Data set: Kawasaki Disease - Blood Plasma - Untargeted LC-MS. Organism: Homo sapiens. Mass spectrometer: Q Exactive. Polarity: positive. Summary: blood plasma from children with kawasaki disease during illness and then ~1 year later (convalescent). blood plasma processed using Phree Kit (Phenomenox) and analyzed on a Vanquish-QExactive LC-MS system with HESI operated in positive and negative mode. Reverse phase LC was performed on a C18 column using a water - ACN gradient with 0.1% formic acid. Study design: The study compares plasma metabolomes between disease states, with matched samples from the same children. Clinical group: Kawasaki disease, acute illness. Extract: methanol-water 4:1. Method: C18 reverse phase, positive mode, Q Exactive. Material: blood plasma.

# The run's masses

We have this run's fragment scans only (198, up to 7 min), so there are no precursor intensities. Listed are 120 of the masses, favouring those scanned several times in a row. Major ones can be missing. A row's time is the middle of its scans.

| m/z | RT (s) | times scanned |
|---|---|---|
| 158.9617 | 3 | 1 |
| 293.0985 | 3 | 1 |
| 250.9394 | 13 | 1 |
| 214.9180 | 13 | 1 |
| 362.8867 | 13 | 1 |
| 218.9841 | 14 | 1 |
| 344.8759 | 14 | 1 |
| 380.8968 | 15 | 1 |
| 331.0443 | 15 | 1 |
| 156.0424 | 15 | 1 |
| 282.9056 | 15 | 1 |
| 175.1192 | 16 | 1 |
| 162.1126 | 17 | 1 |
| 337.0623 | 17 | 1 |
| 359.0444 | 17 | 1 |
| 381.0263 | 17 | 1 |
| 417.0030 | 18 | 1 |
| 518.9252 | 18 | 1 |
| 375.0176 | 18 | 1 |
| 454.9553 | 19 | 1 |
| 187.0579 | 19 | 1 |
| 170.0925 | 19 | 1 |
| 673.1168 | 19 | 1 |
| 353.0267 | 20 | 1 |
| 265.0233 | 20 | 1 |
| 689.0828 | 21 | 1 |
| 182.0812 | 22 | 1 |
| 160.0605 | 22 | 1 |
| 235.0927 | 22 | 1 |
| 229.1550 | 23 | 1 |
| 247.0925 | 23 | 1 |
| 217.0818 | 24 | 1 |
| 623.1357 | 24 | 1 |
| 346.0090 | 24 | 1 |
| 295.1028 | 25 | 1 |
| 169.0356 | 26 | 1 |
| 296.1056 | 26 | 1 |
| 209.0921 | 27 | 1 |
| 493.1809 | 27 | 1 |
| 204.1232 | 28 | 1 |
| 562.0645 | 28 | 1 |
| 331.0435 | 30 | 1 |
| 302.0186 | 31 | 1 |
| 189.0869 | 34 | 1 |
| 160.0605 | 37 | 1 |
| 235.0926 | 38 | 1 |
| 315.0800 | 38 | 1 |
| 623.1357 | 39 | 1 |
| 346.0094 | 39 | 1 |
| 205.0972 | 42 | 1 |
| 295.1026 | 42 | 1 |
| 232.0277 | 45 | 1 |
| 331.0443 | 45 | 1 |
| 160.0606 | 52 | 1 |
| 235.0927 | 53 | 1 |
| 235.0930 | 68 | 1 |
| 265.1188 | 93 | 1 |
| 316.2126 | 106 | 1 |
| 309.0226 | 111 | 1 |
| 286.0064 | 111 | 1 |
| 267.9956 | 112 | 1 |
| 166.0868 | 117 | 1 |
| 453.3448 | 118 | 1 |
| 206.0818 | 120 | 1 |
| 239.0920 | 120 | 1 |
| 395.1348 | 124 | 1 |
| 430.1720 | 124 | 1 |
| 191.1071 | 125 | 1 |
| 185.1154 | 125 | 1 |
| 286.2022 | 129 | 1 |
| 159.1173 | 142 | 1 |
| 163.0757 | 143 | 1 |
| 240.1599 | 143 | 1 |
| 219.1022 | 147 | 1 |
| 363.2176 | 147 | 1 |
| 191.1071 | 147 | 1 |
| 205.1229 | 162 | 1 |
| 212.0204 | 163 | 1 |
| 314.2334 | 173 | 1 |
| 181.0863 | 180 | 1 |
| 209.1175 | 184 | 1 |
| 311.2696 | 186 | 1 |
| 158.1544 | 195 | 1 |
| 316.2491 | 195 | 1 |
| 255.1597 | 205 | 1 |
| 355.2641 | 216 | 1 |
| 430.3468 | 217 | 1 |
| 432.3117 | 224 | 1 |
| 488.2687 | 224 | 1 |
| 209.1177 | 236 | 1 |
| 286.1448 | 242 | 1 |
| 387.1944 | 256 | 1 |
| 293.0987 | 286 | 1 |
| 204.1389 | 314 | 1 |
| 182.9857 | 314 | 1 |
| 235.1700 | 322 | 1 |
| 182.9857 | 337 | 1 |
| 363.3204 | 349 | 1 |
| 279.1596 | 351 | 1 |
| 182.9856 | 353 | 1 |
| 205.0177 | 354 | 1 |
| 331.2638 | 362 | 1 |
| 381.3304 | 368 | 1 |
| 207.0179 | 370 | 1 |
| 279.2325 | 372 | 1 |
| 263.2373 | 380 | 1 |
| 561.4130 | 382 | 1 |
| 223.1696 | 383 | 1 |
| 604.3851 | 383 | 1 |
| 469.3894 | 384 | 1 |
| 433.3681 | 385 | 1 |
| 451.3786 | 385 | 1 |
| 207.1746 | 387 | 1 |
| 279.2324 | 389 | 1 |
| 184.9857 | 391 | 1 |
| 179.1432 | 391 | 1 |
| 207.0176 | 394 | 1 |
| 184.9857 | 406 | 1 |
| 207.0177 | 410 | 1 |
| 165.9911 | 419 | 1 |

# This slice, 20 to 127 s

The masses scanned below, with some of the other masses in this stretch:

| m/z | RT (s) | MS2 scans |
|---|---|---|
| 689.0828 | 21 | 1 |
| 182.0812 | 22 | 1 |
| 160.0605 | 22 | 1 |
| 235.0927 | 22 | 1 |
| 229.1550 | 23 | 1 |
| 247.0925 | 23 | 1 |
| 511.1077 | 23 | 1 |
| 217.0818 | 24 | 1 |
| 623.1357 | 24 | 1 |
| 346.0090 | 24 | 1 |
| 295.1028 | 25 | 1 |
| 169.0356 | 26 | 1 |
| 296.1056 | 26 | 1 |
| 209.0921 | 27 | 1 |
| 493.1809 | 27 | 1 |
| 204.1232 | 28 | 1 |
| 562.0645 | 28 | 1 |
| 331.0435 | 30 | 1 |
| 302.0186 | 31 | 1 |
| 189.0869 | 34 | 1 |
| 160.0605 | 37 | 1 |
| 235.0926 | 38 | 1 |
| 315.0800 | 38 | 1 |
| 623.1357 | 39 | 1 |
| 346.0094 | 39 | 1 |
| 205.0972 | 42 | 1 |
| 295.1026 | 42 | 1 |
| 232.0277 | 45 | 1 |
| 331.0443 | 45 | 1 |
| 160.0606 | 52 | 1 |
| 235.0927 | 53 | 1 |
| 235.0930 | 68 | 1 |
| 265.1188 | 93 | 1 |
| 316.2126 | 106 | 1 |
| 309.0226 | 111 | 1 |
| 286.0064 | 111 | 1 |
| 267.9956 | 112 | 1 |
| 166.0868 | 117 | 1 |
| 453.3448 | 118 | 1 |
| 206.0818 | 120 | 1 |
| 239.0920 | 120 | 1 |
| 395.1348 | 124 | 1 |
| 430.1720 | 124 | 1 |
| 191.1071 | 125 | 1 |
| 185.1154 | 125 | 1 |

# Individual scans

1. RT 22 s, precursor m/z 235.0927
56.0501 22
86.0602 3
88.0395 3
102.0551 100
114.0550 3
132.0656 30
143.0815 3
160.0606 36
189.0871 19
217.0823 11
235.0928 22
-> [M+H]+ of C8H14N2O6, probably Ethylenediaminetriacetic acid, O=C(O)CNCCN(CC(=O)O)CC(=O)O.
Structure candidates for C8H14N2O6 [M+H]+, most likely first:
Ethylenediaminetriacetic acid, O=C(O)CNCCN(CC(=O)O)CC(=O)O, p=0.71
other, p=0.29
Fragment ions:
m/z 235.0928 precursor
m/z 217.0823 C8H13N2O5+ loss of H2O
m/z 189.0871 C7H13N2O4+ loss of CH2O2
m/z 160.0606 C6H10NO4+ loss of C2H5NO2
m/z 132.0656 C5H10NO3+
m/z 102.0551 C4H8NO2+
m/z 56.0501 C3H6N+

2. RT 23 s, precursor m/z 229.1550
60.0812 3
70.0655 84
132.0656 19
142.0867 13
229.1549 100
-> The ion is C11H21N2O3+.
Fragment ions:
m/z 229.1549 precursor
m/z 142.0867 C7H12NO2+ loss of C4H9NO
m/z 132.0656 C5H10NO3+ loss of C6H11N
m/z 70.0655 C4H8N+
m/z 60.0812 C3H10N+

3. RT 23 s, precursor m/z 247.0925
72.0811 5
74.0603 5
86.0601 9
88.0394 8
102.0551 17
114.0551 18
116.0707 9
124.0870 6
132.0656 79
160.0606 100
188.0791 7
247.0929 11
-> The ion is C9H15N2O6+.
Structure candidates, most likely first:
O=C(O)CN(CO)CCN(CC(=O)O)CC(=O)O as [M+H-H2O]+, p=0.17
C=[N+](CCN(CC(=O)O)CC(=O)O)CC(=O)O as [M]+, p=0.06
other, p=0.77
Fragment ions:
m/z 247.0929 precursor
m/z 160.0606 C6H10NO4+ loss of C3H5NO2
m/z 132.0656 C5H10NO3+
m/z 116.0707 C5H10NO2+
m/z 114.0551 C5H8NO2+
m/z 102.0551 C4H8NO2+
m/z 88.0394 C3H6NO2+
m/z 86.0601 C4H8NO+
m/z 74.0603 C3H8NO+
m/z 72.0811 C4H10N+

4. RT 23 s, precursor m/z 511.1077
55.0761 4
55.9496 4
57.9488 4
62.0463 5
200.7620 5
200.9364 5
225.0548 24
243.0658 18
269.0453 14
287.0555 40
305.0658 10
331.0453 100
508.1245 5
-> Neutral losses: C6H12O6 to 331.0453. Formula candidates: C22H23O14+ 0.59. If right, neutral C22H22O14, [M+H]+. If C22H23O14+: peaks explained: 331.0453 C16H11O8+, 305.0658 C15H13O7+, 287.0555 C15H11O6+, 269.0453 C15H9O5+, 243.0658 C14H11O4+, 225.0548 C14H9O3+.

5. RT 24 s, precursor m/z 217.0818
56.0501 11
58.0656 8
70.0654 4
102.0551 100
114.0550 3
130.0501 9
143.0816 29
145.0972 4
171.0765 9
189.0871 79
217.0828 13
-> Appears at about the same time as scan 1, and together they fit one molecule, C8H14N2O6, as [M+H]+ there and [M+H-H2O]+ here. The ion is then C8H13N2O5+.
Structure candidates, most likely first:
2-[4-(carboxymethyl)-3-oxopiperazin-1-yl]acetic acid, O=C(O)CN1CCN(CC(=O)O)C(=O)C1 as [M+H]+, p=0.29
Ethylenediaminetriacetic acid, O=C(O)CNCCN(CC(=O)O)CC(=O)O as [M+H-H2O]+, p=0.18
other, p=0.53
Fragment ions:
m/z 217.0828 precursor
m/z 189.0871 C7H13N2O4+ loss of CO
m/z 171.0765 C7H11N2O3+ loss of CH2O2
m/z 143.0816 C6H11N2O2+ loss of C2H2O3
m/z 130.0501 C5H8NO3+ loss of C3H5NO2
m/z 102.0551 C4H8NO2+
m/z 58.0656 C3H8N+
m/z 56.0501 C3H6N+

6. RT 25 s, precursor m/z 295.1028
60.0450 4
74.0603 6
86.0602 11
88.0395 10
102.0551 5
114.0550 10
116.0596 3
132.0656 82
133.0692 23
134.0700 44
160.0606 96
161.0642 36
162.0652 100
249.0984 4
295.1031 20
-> Fragments with one fitting formula: 132.0656 C5H10NO3+, 114.0550 C5H8NO2+, 88.0395 C3H6NO2+, 86.0602 C4H8NO+, 74.0603 C3H8NO+.

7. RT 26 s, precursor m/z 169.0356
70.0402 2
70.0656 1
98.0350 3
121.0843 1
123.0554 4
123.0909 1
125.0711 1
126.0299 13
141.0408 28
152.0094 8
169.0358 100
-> C5H4N4O3, seen as [M+H]+. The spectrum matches Uric acid, O=c1[nH]c(=O)c2[nH]c(=O)[nH]c2[nH]1 (MSI level 2).
Fragment ions:
m/z 169.0358 precursor
m/z 141.0408 C4H5N4O2+ loss of CO
m/z 126.0299 C4H4N3O2+ loss of HNCO
m/z 98.0350 C3H4N3O+ loss of C2HNO2

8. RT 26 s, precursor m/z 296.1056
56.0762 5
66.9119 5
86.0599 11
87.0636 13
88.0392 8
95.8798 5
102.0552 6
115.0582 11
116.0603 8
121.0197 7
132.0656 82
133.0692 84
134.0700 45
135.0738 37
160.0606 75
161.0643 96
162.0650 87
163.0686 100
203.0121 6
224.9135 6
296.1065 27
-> Fragments with one fitting formula: 132.0656 C5H10NO3+, 102.0552 C4H8NO2+, 88.0392 C3H6NO2+, 86.0599 C4H8NO+.

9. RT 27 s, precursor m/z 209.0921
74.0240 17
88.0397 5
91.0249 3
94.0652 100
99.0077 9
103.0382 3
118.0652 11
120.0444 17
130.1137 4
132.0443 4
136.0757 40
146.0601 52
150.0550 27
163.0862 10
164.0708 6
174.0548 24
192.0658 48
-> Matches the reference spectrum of Kynurenine. Formula C10H12N2O3, ion [M+H]+, structure Nc1ccccc1C(=O)CC(N)C(=O)O.
Fragment ions:
m/z 192.0658 C10H10NO3+ loss of NH3
m/z 174.0548 C10H8NO2+ loss of H2O + NH3
m/z 164.0708 C9H10NO2+ loss of CH3NO
m/z 163.0862 C9H11N2O+ loss of CH2O2
m/z 150.0550 C8H8NO2+ loss of C2H5NO
m/z 146.0601 C9H8NO+ loss of CH5NO2
m/z 136.0757 C8H10NO+ loss of C2H3NO2
m/z 132.0443 C8H6NO+ loss of C2H7NO2
m/z 120.0444 C7H6NO+ loss of C3H7NO2
m/z 118.0652 C8H8N+ loss of C2H5NO3
m/z 99.0077 C4H3O3+
m/z 94.0652 C6H8N+
m/z 88.0397 C3H6NO2+
m/z 74.0240 C2H4NO2+

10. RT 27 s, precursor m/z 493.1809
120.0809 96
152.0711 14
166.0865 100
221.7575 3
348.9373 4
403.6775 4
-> Fragments with one fitting formula: 152.0711 C8H10NO2+, 120.0809 C8H10N+. Commonly read as 120.0809 (phenylalanine immonium), though other structures fit.

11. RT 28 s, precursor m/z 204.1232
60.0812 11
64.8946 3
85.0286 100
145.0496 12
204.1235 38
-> The ion is C9H18NO4+. Likely class: Carboxylic acids and derivatives.
Fragment ions:
m/z 204.1235 precursor
m/z 145.0496 C6H9O4+ loss of C3H9N
m/z 85.0286 C4H5O2+
m/z 60.0812 C3H10N+

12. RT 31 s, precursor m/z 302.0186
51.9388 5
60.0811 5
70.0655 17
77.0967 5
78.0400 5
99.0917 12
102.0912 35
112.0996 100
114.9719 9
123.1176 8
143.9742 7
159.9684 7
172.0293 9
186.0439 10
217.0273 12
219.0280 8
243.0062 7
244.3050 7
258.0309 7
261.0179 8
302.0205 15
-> Fragments with one fitting formula: 99.0917 C5H11N2+, 70.0655 C4H8N+. Commonly read as 70.0655 (proline immonium), though other structures fit.

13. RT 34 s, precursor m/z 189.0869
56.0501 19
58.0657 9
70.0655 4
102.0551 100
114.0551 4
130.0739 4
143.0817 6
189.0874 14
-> The ion is C7H13N2O4+. Possibly formed in the source.
Fragment ions:
m/z 189.0874 precursor
m/z 143.0817 C6H11N2O2+ loss of CH2O2
m/z 102.0551 C4H8NO2+ loss of C3H5NO2
m/z 58.0657 C3H8N+
m/z 56.0501 C3H6N+

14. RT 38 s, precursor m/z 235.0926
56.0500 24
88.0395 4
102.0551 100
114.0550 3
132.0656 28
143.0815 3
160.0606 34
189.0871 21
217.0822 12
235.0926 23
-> [M+H]+ of C8H14N2O6, probably Ethylenediaminetriacetic acid, O=C(O)CNCCN(CC(=O)O)CC(=O)O.
Structure candidates for C8H14N2O6 [M+H]+, most likely first:
Ethylenediaminetriacetic acid, O=C(O)CNCCN(CC(=O)O)CC(=O)O, p=0.71
other, p=0.29
Fragment ions:
m/z 235.0926 precursor
m/z 217.0822 C8H13N2O5+ loss of H2O
m/z 189.0871 C7H13N2O4+ loss of CH2O2
m/z 160.0606 C6H10NO4+ loss of C2H5NO2
m/z 132.0656 C5H10NO3+
m/z 102.0551 C4H8NO2+
m/z 56.0500 C3H6N+

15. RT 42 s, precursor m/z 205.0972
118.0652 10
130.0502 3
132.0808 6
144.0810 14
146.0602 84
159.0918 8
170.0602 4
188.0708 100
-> C11H12N2O2, seen as [M+H]+. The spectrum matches Tryptophan, NC(Cc1c[nH]c2ccccc12)C(=O)O (MSI level 2). Alternative with the same formula: O=C(O)CNCc1c[nH]c2ccccc12.
Fragment ions:
m/z 188.0708 C11H10NO2+ loss of NH3
m/z 170.0602 C11H8NO+ loss of H2O + NH3
m/z 159.0918 C10H11N2+ loss of CH2O2
m/z 146.0602 C9H8NO+ loss of C2H5NO
m/z 144.0810 C10H10N+ loss of CH3NO2
m/z 132.0808 C9H10N+ loss of C2H3NO2
m/z 118.0652 C8H8N+ loss of C3H5NO2

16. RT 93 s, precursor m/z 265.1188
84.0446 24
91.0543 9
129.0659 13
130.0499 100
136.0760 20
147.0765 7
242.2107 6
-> Level 2: Phenylacetylglutamine | C13H16N2O4 | [M+H]+ | N=C(O)CCC(N=C(O)Cc1ccccc1)C(=O)O.
Fragment ions:
m/z 147.0765 C5H11N2O3+
m/z 136.0760 C8H10NO+
m/z 130.0499 C5H8NO3+
m/z 129.0659 C5H9N2O2+
m/z 91.0543 C7H7+ benzyl/tropylium
m/z 84.0446 C4H6NO+

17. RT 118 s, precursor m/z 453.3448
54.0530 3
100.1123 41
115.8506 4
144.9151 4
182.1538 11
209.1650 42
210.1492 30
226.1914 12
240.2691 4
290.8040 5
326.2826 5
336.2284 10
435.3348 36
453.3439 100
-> The ion is C24H45N4O4+.
Fragment ions:
m/z 453.3439 precursor
m/z 435.3348 C24H43N4O3+ loss of H2O
m/z 336.2284 C18H30N3O3+
m/z 240.2691 C16H34N+
m/z 226.1914 C12H24N3O+
m/z 210.1492 C12H20NO2+
m/z 209.1650 C12H21N2O+
m/z 182.1538 C11H20NO+
m/z 100.1123 C6H14N+

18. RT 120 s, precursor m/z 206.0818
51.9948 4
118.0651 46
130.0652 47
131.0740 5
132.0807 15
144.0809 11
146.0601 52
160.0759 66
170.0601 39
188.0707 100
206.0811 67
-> Level 2: Indolelactic acid | C11H11NO3 | [M+H]+ | O=C(O)C(O)Cc1c[nH]c2ccccc12.
Fragment ions:
m/z 206.0811 precursor
m/z 188.0707 C11H10NO2+ loss of H2O
m/z 170.0601 C11H8NO+ loss of 2 H2O
m/z 160.0759 C10H10NO+ loss of CH2O2
m/z 146.0601 C9H8NO+ loss of C2H4O2
m/z 144.0809 C10H10N+ loss of CH2O3
m/z 132.0807 C9H10N+ loss of C2H2O3
m/z 130.0652 C9H8N+ indolylmethyl (quinolinium)
m/z 118.0651 C8H8N+ loss of C3H4O3

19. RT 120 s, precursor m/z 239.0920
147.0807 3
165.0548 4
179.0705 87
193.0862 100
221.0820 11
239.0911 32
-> Ion C12H15O5+, likely [M+H]+ of C12H14O5; structure open.
Structure candidates for C12H14O5 [M+H]+, most likely first:
3-carboxy-4-methyl-5-propylene-2-furanpropanoic acid, CC=Cc1oc(CCC(=O)O)c(C(=O)O)c1C, p=0.40
3,4-dimethyl-5-carboxyethyl-2-furanacrylic acid, Cc1c(C=CC(=O)O)oc(CCC(=O)O)c1C, p=0.05
other, p=0.55
Fragment ions:
m/z 239.0911 precursor
m/z 221.0820 C12H13O4+ loss of H2O
m/z 193.0862 C11H13O3+ loss of CH2O2
m/z 179.0705 C10H11O3+ loss of C2H4O2
m/z 165.0548 C9H9O3+ loss of C3H6O2

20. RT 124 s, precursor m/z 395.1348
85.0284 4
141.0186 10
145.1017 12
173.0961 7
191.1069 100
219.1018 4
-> The ion is C19H23O9+.
Fragment ions:
m/z 191.1069 C12H15O2+
m/z 173.0961 C12H13O+
m/z 145.1017 C11H13+
m/z 141.0186 C6H5O4+
m/z 85.0284 C4H5O2+

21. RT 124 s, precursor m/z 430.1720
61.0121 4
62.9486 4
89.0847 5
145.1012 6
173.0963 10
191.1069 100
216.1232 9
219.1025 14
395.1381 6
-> Ion C19H28NO10+, likely [M+NH4]+ of C19H24O10; structure open.
Structure candidates for C19H24O10 [M+NH4]+, most likely first:
CC(Cc1ccc(C(C)C(=O)OC2OC(C(=O)O)C(O)C(O)C2O)cc1)C(=O)O, p=0.17
other, p=0.83
Fragment ions:
m/z 219.1025 C13H15O3+
m/z 216.1232 C10H18NO4+
m/z 191.1069 C12H15O2+
m/z 173.0963 C12H13O+
m/z 145.1012 C11H13+

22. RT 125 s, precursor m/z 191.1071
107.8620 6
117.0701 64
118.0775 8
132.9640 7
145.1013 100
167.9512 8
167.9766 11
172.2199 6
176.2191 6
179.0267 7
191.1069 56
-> The ion is C12H15O2+. Possibly formed in the source.
Fragment ions:
m/z 191.1069 precursor
m/z 145.1013 C11H13+ loss of CH2O2
m/z 117.0701 C9H9+ loss of C3H6O2

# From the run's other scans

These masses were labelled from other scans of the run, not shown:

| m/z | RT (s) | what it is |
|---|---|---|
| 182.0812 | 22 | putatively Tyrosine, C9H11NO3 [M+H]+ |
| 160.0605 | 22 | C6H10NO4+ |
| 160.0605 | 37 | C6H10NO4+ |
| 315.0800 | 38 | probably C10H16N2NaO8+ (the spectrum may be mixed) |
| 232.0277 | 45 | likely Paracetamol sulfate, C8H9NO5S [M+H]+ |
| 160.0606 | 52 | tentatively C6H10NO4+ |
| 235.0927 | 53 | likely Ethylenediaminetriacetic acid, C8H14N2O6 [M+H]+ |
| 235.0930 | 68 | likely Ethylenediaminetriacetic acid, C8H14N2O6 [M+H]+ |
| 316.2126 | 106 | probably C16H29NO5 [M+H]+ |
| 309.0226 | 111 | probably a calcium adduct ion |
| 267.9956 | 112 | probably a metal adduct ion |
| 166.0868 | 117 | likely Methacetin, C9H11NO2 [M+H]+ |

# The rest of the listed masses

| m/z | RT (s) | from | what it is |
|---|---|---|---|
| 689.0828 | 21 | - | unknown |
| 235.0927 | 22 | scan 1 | likely Ethylenediaminetriacetic acid, C8H14N2O6 [M+H]+ |
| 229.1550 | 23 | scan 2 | C11H21N2O3+ |
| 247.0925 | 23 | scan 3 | C9H15N2O6+ |
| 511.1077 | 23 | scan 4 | unknown |
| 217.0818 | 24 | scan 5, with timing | probably [M+H-H2O]+ of the molecule that gives 235.0927 (likely Ethylenediaminetriacetic acid) |
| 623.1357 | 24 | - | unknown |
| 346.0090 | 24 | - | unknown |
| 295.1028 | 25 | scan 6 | unknown |
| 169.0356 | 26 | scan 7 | putatively Uric acid, C5H4N4O3 [M+H]+ |
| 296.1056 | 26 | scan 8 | unknown |
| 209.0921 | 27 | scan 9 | putatively Kynurenine, C10H12N2O3 [M+H]+ |
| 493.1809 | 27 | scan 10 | unknown |
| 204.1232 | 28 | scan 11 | C9H18NO4+ |
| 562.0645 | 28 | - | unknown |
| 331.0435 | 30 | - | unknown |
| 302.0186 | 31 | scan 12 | unknown |
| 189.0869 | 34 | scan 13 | C7H13N2O4+ |
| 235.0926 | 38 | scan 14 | likely Ethylenediaminetriacetic acid, C8H14N2O6 [M+H]+ |
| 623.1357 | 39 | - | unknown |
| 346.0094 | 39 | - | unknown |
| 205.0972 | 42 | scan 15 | putatively Tryptophan or an isomer, C11H12N2O2 [M+H]+ |
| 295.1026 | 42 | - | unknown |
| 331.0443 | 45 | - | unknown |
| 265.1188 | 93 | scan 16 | putatively Phenylacetylglutamine, C13H16N2O4 [M+H]+ |
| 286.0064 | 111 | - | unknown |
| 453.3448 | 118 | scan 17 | C24H45N4O4+ |
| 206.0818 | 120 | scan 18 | putatively Indolelactic acid, C11H11NO3 [M+H]+ |
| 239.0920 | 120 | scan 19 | probably C12H14O5 [M+H]+ |
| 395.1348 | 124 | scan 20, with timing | probably [M+H-H2O]+ of the molecule that gives 430.1720 (C19H24O10) |
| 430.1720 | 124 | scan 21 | probably C19H24O10 [M+NH4]+ |
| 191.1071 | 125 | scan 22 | C12H15O2+ |
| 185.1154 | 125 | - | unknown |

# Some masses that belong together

- At 22 s, 2 masses probably come from one molecule, likely Ethylenediaminetriacetic acid (C8H14N2O6): 235.0927 [M+H]+ and 217.0818 [M+H-H2O]+.
- At 124 s, 2 masses probably come from one molecule, C19H24O10: 430.1720 [M+NH4]+ and 395.1348 [M+H-H2O]+.